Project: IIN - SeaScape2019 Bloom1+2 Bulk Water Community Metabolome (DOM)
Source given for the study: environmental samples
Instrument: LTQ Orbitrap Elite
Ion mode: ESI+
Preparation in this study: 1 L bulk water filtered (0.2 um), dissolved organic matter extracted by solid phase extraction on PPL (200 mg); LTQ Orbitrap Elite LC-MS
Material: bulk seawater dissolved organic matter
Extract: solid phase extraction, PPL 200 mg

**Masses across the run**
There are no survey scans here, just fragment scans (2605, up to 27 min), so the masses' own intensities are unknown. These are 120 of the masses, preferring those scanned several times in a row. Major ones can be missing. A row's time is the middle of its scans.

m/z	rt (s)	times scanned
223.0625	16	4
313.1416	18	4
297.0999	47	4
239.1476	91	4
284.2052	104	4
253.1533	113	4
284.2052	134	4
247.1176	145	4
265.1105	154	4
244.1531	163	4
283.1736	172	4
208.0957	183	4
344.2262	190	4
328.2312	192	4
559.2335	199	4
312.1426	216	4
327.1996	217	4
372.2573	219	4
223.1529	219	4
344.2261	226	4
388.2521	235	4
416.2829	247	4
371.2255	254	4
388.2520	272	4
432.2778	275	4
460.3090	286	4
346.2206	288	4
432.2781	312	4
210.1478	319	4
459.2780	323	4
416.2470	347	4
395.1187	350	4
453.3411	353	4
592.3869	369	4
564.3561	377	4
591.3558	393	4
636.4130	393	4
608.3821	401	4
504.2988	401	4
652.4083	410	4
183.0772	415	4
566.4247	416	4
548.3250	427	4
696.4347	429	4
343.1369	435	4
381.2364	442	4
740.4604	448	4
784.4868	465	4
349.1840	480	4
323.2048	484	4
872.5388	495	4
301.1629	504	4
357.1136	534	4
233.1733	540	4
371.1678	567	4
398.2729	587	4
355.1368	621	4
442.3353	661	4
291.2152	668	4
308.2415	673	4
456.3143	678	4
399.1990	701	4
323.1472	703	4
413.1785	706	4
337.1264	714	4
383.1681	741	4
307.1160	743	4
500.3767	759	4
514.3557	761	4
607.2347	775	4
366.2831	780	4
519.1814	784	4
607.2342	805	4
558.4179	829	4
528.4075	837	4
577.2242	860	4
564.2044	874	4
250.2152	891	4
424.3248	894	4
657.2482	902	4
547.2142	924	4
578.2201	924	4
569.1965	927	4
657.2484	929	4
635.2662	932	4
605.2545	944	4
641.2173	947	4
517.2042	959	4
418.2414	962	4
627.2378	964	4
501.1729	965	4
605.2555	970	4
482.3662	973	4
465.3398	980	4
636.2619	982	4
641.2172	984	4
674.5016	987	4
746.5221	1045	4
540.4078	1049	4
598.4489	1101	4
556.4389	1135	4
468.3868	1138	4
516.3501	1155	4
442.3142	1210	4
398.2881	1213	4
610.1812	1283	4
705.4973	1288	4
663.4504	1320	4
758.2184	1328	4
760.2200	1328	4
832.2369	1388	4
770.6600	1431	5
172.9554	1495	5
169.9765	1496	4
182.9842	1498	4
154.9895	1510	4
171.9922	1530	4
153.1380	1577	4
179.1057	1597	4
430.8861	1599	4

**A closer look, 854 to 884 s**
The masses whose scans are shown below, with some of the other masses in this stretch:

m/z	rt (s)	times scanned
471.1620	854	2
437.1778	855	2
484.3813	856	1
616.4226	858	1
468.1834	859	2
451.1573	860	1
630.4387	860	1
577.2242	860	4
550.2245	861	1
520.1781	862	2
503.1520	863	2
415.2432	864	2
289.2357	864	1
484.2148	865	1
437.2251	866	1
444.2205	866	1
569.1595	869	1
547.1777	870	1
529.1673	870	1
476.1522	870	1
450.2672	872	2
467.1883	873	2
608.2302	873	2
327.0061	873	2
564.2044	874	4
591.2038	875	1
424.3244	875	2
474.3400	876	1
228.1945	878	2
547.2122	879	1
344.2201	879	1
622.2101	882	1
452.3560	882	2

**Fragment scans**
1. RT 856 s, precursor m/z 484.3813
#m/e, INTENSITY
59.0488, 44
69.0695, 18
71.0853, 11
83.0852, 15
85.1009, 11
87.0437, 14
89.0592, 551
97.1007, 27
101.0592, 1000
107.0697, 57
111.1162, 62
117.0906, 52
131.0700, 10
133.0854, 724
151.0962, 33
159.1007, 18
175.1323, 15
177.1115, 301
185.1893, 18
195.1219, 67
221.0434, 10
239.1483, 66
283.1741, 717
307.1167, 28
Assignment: Ion C24H54NO8+, likely [M+NH4]+ of C24H50O8; structure open.
Peak formulas, by exact mass: 59.0488 C3H7O+; 89.0592 C4H9O2+; 101.0592 C5H9O2+; 107.0697 C4H11O3+; 111.1162 C8H15+; 117.0906 C6H13O2+; 133.0854 C6H13O3+; 177.1115 C8H17O4+; 195.1219 C8H19O5+; 239.1483 C10H23O6+; 283.1741 C12H27O7+
Chance of each structure for C24H50O8 [M+NH4]+: OCCCCCCCCCCCCOCCOCCOCCOCCOCCOCCO (0.26); CCCCCCCCCCC(O)COCCOCCOCCOCCOCCOCCO (0.06); something else (0.68)

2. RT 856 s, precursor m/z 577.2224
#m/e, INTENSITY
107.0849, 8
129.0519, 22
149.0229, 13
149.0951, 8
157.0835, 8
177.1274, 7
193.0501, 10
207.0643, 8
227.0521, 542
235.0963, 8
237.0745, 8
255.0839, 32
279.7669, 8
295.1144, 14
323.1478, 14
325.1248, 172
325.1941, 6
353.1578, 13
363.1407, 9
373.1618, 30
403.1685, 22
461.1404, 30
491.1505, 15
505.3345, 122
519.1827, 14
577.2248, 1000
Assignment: Ion C27H38NaO12+, likely [M+Na]+ of C27H38O12; structure open.
Peak formulas, by exact mass: 129.0519 C4H10NaO3+; 227.0521 C8H12NaO6+; 255.0839 C10H16NaO6+; 325.1248 C14H22NaO7+; 373.1618 C19H26NaO6+; 461.1404 C21H26NaO10+; 577.2248 C27H38NaO12+ precursor

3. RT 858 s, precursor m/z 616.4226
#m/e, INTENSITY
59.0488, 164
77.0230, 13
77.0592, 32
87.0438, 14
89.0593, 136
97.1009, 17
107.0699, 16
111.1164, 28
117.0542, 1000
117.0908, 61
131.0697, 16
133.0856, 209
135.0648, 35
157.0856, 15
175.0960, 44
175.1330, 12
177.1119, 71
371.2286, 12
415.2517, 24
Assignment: Ion C29H62NO12+, likely [M+NH4]+ of C29H58O12; structure open. Likely class: Carboxylic acids and derivatives.
Peak formulas, by exact mass: 59.0488 C3H7O+; 89.0593 C4H9O2+; 117.0542 C5H9O3+; 117.0908 C6H13O2+; 133.0856 C6H13O3+; 175.0960 C8H15O4+; 177.1119 C8H17O4+
Chance of each structure for C29H58O12 [M+NH4]+: CCCCCCCCOCCOCCOCCOCCOCCOCCOCCOCCOCCOCC(=O)OC (0.43); something else (0.57)

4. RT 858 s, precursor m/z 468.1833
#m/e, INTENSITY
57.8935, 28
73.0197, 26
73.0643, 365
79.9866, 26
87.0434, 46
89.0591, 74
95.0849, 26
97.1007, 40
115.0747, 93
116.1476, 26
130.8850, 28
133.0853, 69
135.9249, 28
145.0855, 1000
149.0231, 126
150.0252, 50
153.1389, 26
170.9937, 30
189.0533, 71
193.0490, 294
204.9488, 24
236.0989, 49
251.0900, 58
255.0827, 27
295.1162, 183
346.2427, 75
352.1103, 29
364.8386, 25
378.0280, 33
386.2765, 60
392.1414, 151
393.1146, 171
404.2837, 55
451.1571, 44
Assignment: Best ion formula, uncertain: C22H30NO10+. Another ion of the same compound would help confirm this.
Peak formulas, by exact mass: 73.0643 C4H9O+; 87.0434 C4H7O2+; 89.0591 C4H9O2+; 115.0747 C6H11O2+; 133.0853 C6H13O3+; 145.0855 C7H13O3+; 149.0231 C8H5O3+; 189.0533 C11H9O3+; 193.0490 C10H9O4+; 251.0900 C13H15O5+; 295.1162 C15H19O6+; 451.1571 C22H27O10+

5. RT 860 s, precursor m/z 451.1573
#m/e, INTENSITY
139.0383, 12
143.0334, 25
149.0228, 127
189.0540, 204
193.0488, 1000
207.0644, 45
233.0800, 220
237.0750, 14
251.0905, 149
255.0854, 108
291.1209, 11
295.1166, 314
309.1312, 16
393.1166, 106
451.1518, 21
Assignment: Best ion formula, uncertain: C22H27O10+.
Peak formulas, by exact mass: 149.0228 C8H5O3+; 189.0540 C11H9O3+; 193.0488 C10H9O4+; 207.0644 C11H11O4+; 233.0800 C13H13O4+; 251.0905 C13H15O5+; 255.0854 C12H15O6+; 295.1166 C15H19O6+; 393.1166 C19H21O9+

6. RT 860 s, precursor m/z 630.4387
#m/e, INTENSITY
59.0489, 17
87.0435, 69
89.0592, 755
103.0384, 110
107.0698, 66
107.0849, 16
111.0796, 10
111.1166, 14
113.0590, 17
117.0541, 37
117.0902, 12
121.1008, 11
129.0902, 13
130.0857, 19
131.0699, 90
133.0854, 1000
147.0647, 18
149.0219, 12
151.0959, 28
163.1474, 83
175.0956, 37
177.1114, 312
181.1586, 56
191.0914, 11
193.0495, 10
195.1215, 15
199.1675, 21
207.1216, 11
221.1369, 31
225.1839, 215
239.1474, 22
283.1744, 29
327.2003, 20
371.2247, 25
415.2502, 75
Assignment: [M+NH4]+ of C30H60O12; a weak lead is CCCCCCCCCC(=O)OCCOCCOCCOCCOCCOCCOCCOCCOCCOCCO or something close to it.
Peak formulas, by exact mass: 87.0435 C4H7O2+; 89.0592 C4H9O2+; 103.0384 C4H7O3+; 107.0698 C4H11O3+; 131.0699 C6H11O3+; 133.0854 C6H13O3+; 163.1474 C12H19+; 177.1114 C8H17O4+; 181.1586 C12H21O+; 225.1839 C14H25O2+

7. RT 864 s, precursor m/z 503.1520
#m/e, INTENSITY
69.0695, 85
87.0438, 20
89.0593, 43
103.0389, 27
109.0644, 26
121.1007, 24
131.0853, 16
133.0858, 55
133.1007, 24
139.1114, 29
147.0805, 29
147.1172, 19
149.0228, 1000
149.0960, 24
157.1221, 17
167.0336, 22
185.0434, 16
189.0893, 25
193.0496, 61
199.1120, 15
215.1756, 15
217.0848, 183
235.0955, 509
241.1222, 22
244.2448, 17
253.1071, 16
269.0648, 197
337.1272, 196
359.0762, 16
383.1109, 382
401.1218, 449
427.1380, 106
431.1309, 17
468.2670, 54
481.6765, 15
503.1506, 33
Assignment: Ion C25H27O11+, likely [M+H]+ of C25H26O11; structure open.
Peak formulas, by exact mass: 69.0695 C5H9+; 89.0593 C4H9O2+; 133.0858 C6H13O3+; 149.0228 C8H5O3+; 193.0496 C10H9O4+; 217.0848 C13H13O3+; 235.0955 C13H15O4+; 269.0648 C12H13O7+; 337.1272 C17H21O7+; 383.1109 C21H19O7+; 401.1218 C21H21O8+; 427.1380 C23H23O8+; 503.1506 C25H27O11+ precursor

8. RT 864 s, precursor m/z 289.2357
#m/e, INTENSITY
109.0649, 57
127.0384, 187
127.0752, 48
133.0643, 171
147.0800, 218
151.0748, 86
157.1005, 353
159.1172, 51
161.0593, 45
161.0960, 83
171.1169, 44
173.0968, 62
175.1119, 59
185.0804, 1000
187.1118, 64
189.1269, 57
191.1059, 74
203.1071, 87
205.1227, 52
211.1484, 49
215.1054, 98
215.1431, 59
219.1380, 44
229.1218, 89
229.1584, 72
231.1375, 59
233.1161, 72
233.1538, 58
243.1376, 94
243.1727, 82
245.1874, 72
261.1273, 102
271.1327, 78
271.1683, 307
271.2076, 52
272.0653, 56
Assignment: Best ion formula, uncertain: C16H33O4+. Another ion of the same compound would help confirm this.

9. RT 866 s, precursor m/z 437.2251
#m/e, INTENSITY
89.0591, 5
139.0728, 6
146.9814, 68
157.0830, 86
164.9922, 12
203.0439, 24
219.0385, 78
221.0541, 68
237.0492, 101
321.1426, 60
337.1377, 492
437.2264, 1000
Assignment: Ion C18H39NaO8P+, likely [M+Na]+ of C18H39O8P; structure open. Likely class: Organic phosphoric acids and derivatives.
Peak formulas, by exact mass: 146.9814 C2H5NaO4P+; 157.0830 C6H14NaO3+; 203.0439 C6H13NaO4P+; 219.0385 C6H13NaO5P+; 221.0541 C6H15NaO5P+; 237.0492 C6H15NaO6P+; 321.1426 C12H27NaO6P+; 337.1377 C12H27NaO7P+; 437.2264 C18H39NaO8P+ precursor
Chance of each structure for C18H39O8P [M+Na]+: bis(2-butoxyethyl) 2-(4-hydroxybutoxy)ethyl phosphate, CCCCOCCOP(=O)(OCCOCCCC)OCCOCCCCO (0.36); bis(2-butoxyethyl) 2-(3-hydroxybutoxy)ethyl phosphate, CCCCOCCOP(=O)(OCCOCCCC)OCCOCCC(C)O (0.25); bis(2-butoxyethyl) 2-(2-hydroxybutoxy)ethyl phosphate, CCCCOCCOP(=O)(OCCOCCCC)OCCOCC(O)CC (in silico) (0.04); something else (0.35)

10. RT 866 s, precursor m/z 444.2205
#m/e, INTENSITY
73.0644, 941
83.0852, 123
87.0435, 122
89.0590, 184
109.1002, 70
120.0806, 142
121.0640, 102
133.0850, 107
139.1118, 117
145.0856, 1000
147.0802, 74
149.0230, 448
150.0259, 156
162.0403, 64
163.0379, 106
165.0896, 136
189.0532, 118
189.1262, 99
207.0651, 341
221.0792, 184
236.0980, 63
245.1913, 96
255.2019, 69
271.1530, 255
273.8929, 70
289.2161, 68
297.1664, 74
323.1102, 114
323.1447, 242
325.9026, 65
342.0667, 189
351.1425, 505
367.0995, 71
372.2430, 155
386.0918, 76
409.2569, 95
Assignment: Ion C21H34NO9+, likely [M+NH4]+ of C21H30O9; structure open. Likely class: Benzene and substituted derivatives.
Peak formulas, by exact mass: 73.0644 C4H9O+; 83.0852 C6H11+; 87.0435 C4H7O2+; 89.0590 C4H9O2+; 109.1002 C8H13+; 121.0640 C8H9O+; 133.0850 C6H13O3+; 139.1118 C9H15O+; 145.0856 C7H13O3+; 147.0802 C10H11O+; 149.0230 C8H5O3+; 163.0379 C9H7O3+; 165.0896 C10H13O2+; 189.0532 C11H9O3+; 189.1262 C13H17O+; 207.0651 C11H11O4+; 221.0792 C12H13O4+; 271.1530 C14H23O5+; 289.2161 C19H29O2+; 351.1425 C18H23O7+

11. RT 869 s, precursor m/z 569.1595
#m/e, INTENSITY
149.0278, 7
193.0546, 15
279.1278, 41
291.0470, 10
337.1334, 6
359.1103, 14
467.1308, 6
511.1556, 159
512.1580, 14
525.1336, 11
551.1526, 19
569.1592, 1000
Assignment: Composition C27H30NaO12+; not identified further.
Peak formulas, by exact mass: 291.0470 C12H12NaO7+; 511.1556 C25H28NaO10+; 525.1336 C25H26NaO11+; 569.1592 C27H30NaO12+ precursor

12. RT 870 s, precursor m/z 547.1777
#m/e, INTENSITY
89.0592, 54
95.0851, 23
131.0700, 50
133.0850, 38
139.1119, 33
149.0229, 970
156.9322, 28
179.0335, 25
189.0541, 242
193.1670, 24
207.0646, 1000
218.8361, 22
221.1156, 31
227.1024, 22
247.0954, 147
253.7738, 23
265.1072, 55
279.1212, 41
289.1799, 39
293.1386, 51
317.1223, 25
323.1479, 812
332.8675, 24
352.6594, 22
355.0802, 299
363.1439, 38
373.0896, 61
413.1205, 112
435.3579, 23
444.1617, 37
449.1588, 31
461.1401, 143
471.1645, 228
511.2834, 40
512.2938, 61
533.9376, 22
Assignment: Best ion formula, uncertain: C27H31O12+.
Peak formulas, by exact mass: 89.0592 C4H9O2+; 131.0700 C6H11O3+; 149.0229 C8H5O3+; 189.0541 C11H9O3+; 207.0646 C11H11O4+; 247.0954 C14H15O4+; 279.1212 C15H19O5+; 323.1479 C17H23O6+; 355.0802 C19H15O7+; 373.0896 C19H17O8+; 413.1205 C22H21O8+; 471.1645 C25H27O9+

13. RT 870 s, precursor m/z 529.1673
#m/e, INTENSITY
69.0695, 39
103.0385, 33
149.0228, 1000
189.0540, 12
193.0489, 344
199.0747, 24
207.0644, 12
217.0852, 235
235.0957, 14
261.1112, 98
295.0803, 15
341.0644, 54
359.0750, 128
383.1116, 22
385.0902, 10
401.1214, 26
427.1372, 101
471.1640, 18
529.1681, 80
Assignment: Best ion formula, uncertain: C27H29O11+.
Peak formulas, by exact mass: 149.0228 C8H5O3+; 193.0489 C10H9O4+; 217.0852 C13H13O3+; 261.1112 C15H17O4+; 341.0644 C18H13O7+; 359.0750 C18H15O8+; 427.1372 C23H23O8+; 529.1681 C27H29O11+ precursor

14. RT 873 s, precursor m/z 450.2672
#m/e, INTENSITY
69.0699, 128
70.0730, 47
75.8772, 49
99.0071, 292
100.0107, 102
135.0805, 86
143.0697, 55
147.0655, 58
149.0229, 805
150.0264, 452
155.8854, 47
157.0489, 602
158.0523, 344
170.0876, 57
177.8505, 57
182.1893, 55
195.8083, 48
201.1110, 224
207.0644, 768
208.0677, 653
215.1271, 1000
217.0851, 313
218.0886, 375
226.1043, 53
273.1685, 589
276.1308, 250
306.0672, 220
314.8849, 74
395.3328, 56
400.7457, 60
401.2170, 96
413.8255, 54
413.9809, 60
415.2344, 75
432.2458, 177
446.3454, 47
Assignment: Ion C21H40NO9+, likely [M+NH4]+ of C21H36O9; structure open. This scan alone may not settle the call.
Peak formulas, by exact mass: 69.0699 C5H9+; 99.0071 C4H3O3+; 135.0805 C9H11O+; 143.0697 C7H11O3+; 147.0655 C6H11O4+; 149.0229 C8H5O3+; 157.0489 C7H9O4+; 182.1893 C12H24N+; 201.1110 C10H17O4+; 207.0644 C11H11O4+; 215.1271 C11H19O4+; 217.0851 C13H13O3+; 273.1685 C14H25O5+

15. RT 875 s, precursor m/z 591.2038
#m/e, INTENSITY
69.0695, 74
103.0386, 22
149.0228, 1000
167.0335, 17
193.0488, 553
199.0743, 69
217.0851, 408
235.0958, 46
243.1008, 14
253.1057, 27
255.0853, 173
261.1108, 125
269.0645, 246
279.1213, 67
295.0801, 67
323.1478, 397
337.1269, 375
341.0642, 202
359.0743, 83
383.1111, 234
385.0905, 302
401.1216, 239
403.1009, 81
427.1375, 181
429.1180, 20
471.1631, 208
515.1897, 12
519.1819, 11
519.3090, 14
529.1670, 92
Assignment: Composition C29H35O13+; not identified further.
Peak formulas, by exact mass: 69.0695 C5H9+; 149.0228 C8H5O3+; 193.0488 C10H9O4+; 199.0743 C13H11O2+; 217.0851 C13H13O3+; 235.0958 C13H15O4+; 255.0853 C12H15O6+; 261.1108 C15H17O4+; 269.0645 C12H13O7+; 279.1213 C15H19O5+; 295.0801 C14H15O7+; 323.1478 C17H23O6+; 337.1269 C17H21O7+; 341.0642 C18H13O7+; 359.0743 C18H15O8+; 383.1111 C21H19O7+; 385.0905 C20H17O8+; 401.1216 C21H21O8+; 403.1009 C20H19O9+; 427.1375 C23H23O8+; 471.1631 C25H27O9+

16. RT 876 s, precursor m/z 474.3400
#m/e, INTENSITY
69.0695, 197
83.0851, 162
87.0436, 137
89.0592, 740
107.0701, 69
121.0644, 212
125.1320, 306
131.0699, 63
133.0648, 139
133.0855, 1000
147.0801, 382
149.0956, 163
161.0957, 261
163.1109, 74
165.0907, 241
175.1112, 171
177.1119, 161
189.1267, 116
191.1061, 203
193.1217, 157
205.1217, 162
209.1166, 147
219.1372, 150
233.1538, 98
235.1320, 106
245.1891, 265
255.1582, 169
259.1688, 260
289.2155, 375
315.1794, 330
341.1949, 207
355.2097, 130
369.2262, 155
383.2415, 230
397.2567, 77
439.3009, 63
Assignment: Ion C25H48NO7+, likely [M+NH4]+ of C25H44O7; structure open.
Peak formulas, by exact mass: 69.0695 C5H9+; 83.0851 C6H11+; 87.0436 C4H7O2+; 107.0701 C4H11O3+; 121.0644 C8H9O+; 125.1320 C9H17+; 131.0699 C6H11O3+; 133.0648 C9H9O+; 147.0801 C10H11O+; 149.0956 C10H13O+; 161.0957 C11H13O+; 163.1109 C11H15O+; 165.0907 C10H13O2+; 175.1112 C12H15O+; 189.1267 C13H17O+; 191.1061 C12H15O2+; 193.1217 C12H17O2+; 205.1217 C13H17O2+; 209.1166 C12H17O3+; 219.1372 C14H19O2+; 233.1538 C15H21O2+; 235.1320 C14H19O3+; 245.1891 C17H25O+; 255.1582 C14H23O4+; 259.1688 C17H23O2+; 315.1794 C16H27O6+; 397.2567 C22H37O6+

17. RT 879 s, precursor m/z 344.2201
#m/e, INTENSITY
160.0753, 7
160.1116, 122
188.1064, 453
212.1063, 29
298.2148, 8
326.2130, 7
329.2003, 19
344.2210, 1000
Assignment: Ion C21H30NO3+, likely [M+H]+ of C21H29NO3; structure open.
Peak formulas, by exact mass: 160.1116 C11H14N+; 188.1064 C12H14NO+; 212.1063 C14H14NO+; 344.2210 C21H30NO3+ precursor

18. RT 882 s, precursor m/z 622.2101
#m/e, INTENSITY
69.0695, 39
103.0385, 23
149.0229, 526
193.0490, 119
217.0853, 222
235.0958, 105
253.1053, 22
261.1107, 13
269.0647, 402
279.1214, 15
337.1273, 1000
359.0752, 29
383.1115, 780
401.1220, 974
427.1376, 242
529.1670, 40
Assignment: Ion C29H36NO14+, likely [M+NH4]+ of C29H32O14; structure open.
Peak formulas, by exact mass: 149.0229 C8H5O3+; 193.0490 C10H9O4+; 217.0853 C13H13O3+; 235.0958 C13H15O4+; 269.0647 C12H13O7+; 337.1273 C17H21O7+; 383.1115 C21H19O7+; 401.1220 C21H21O8+; 427.1376 C23H23O8+

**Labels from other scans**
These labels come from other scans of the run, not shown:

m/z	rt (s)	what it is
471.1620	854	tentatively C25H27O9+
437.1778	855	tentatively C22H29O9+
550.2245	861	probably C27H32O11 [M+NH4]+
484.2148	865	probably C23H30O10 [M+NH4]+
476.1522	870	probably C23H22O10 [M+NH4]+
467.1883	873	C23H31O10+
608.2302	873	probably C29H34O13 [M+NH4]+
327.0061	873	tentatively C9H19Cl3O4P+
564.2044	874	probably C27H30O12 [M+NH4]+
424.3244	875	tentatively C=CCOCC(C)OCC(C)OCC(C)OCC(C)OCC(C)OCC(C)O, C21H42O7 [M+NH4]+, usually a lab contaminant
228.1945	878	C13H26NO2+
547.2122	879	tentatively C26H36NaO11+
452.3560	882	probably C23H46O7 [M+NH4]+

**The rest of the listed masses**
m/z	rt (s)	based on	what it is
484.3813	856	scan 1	probably C24H50O8 [M+NH4]+
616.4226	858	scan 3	probably C29H58O12 [M+NH4]+
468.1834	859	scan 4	tentatively C22H30NO10+
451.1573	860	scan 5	tentatively C22H27O10+
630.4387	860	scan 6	tentatively CCCCCCCCCC(=O)OCCOCCOCCOCCOCCOCCOCCOCCOCCOCCO or an isomer, C30H60O12 [M+NH4]+, usually a lab contaminant
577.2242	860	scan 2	probably C27H38O12 [M+Na]+
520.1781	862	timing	probably [M+NH4]+ of the molecule that gives 503.1520 (C25H26O11)
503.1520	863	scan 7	probably C25H26O11 [M+H]+
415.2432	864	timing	probably [M+H]+ of the molecule that gives 437.2251 (C18H39O8P)
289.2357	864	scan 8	tentatively C16H33O4+
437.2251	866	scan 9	probably C18H39O8P [M+Na]+
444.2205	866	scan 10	probably C21H30O9 [M+NH4]+
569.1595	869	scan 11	C27H30NaO12+
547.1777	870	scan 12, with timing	probably [M+H]+ of the molecule that gives 564.2044 (C27H30O12)
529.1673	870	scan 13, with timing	probably [M+H-H2O]+ of the molecule that gives 564.2044 (C27H30O12)
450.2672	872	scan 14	probably C21H36O9 [M+NH4]+
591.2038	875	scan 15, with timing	probably [M+H]+ of the molecule that gives 608.2302 (C29H34O13)
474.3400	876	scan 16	probably C25H44O7 [M+NH4]+
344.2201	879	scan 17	probably C21H29NO3 [M+H]+
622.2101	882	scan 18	probably C29H32O14 [M+NH4]+

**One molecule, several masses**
- At 863 s, 2 masses probably come from one molecule, C25H26O11: 503.1520 [M+H]+ and 520.1781 [M+NH4]+.
- At 866 s, 2 masses probably come from one molecule, C18H39O8P: 437.2251 [M+Na]+ and 415.2432 [M+H]+.
- At 873 s, 2 masses probably come from one molecule, C29H34O13: 608.2302 [M+NH4]+ and 591.2038 [M+H]+.
- At 874 s, 3 masses probably come from one molecule, C27H30O12: 564.2044 [M+NH4]+, 547.1777 [M+H]+ and 529.1673 [M+H-H2O]+.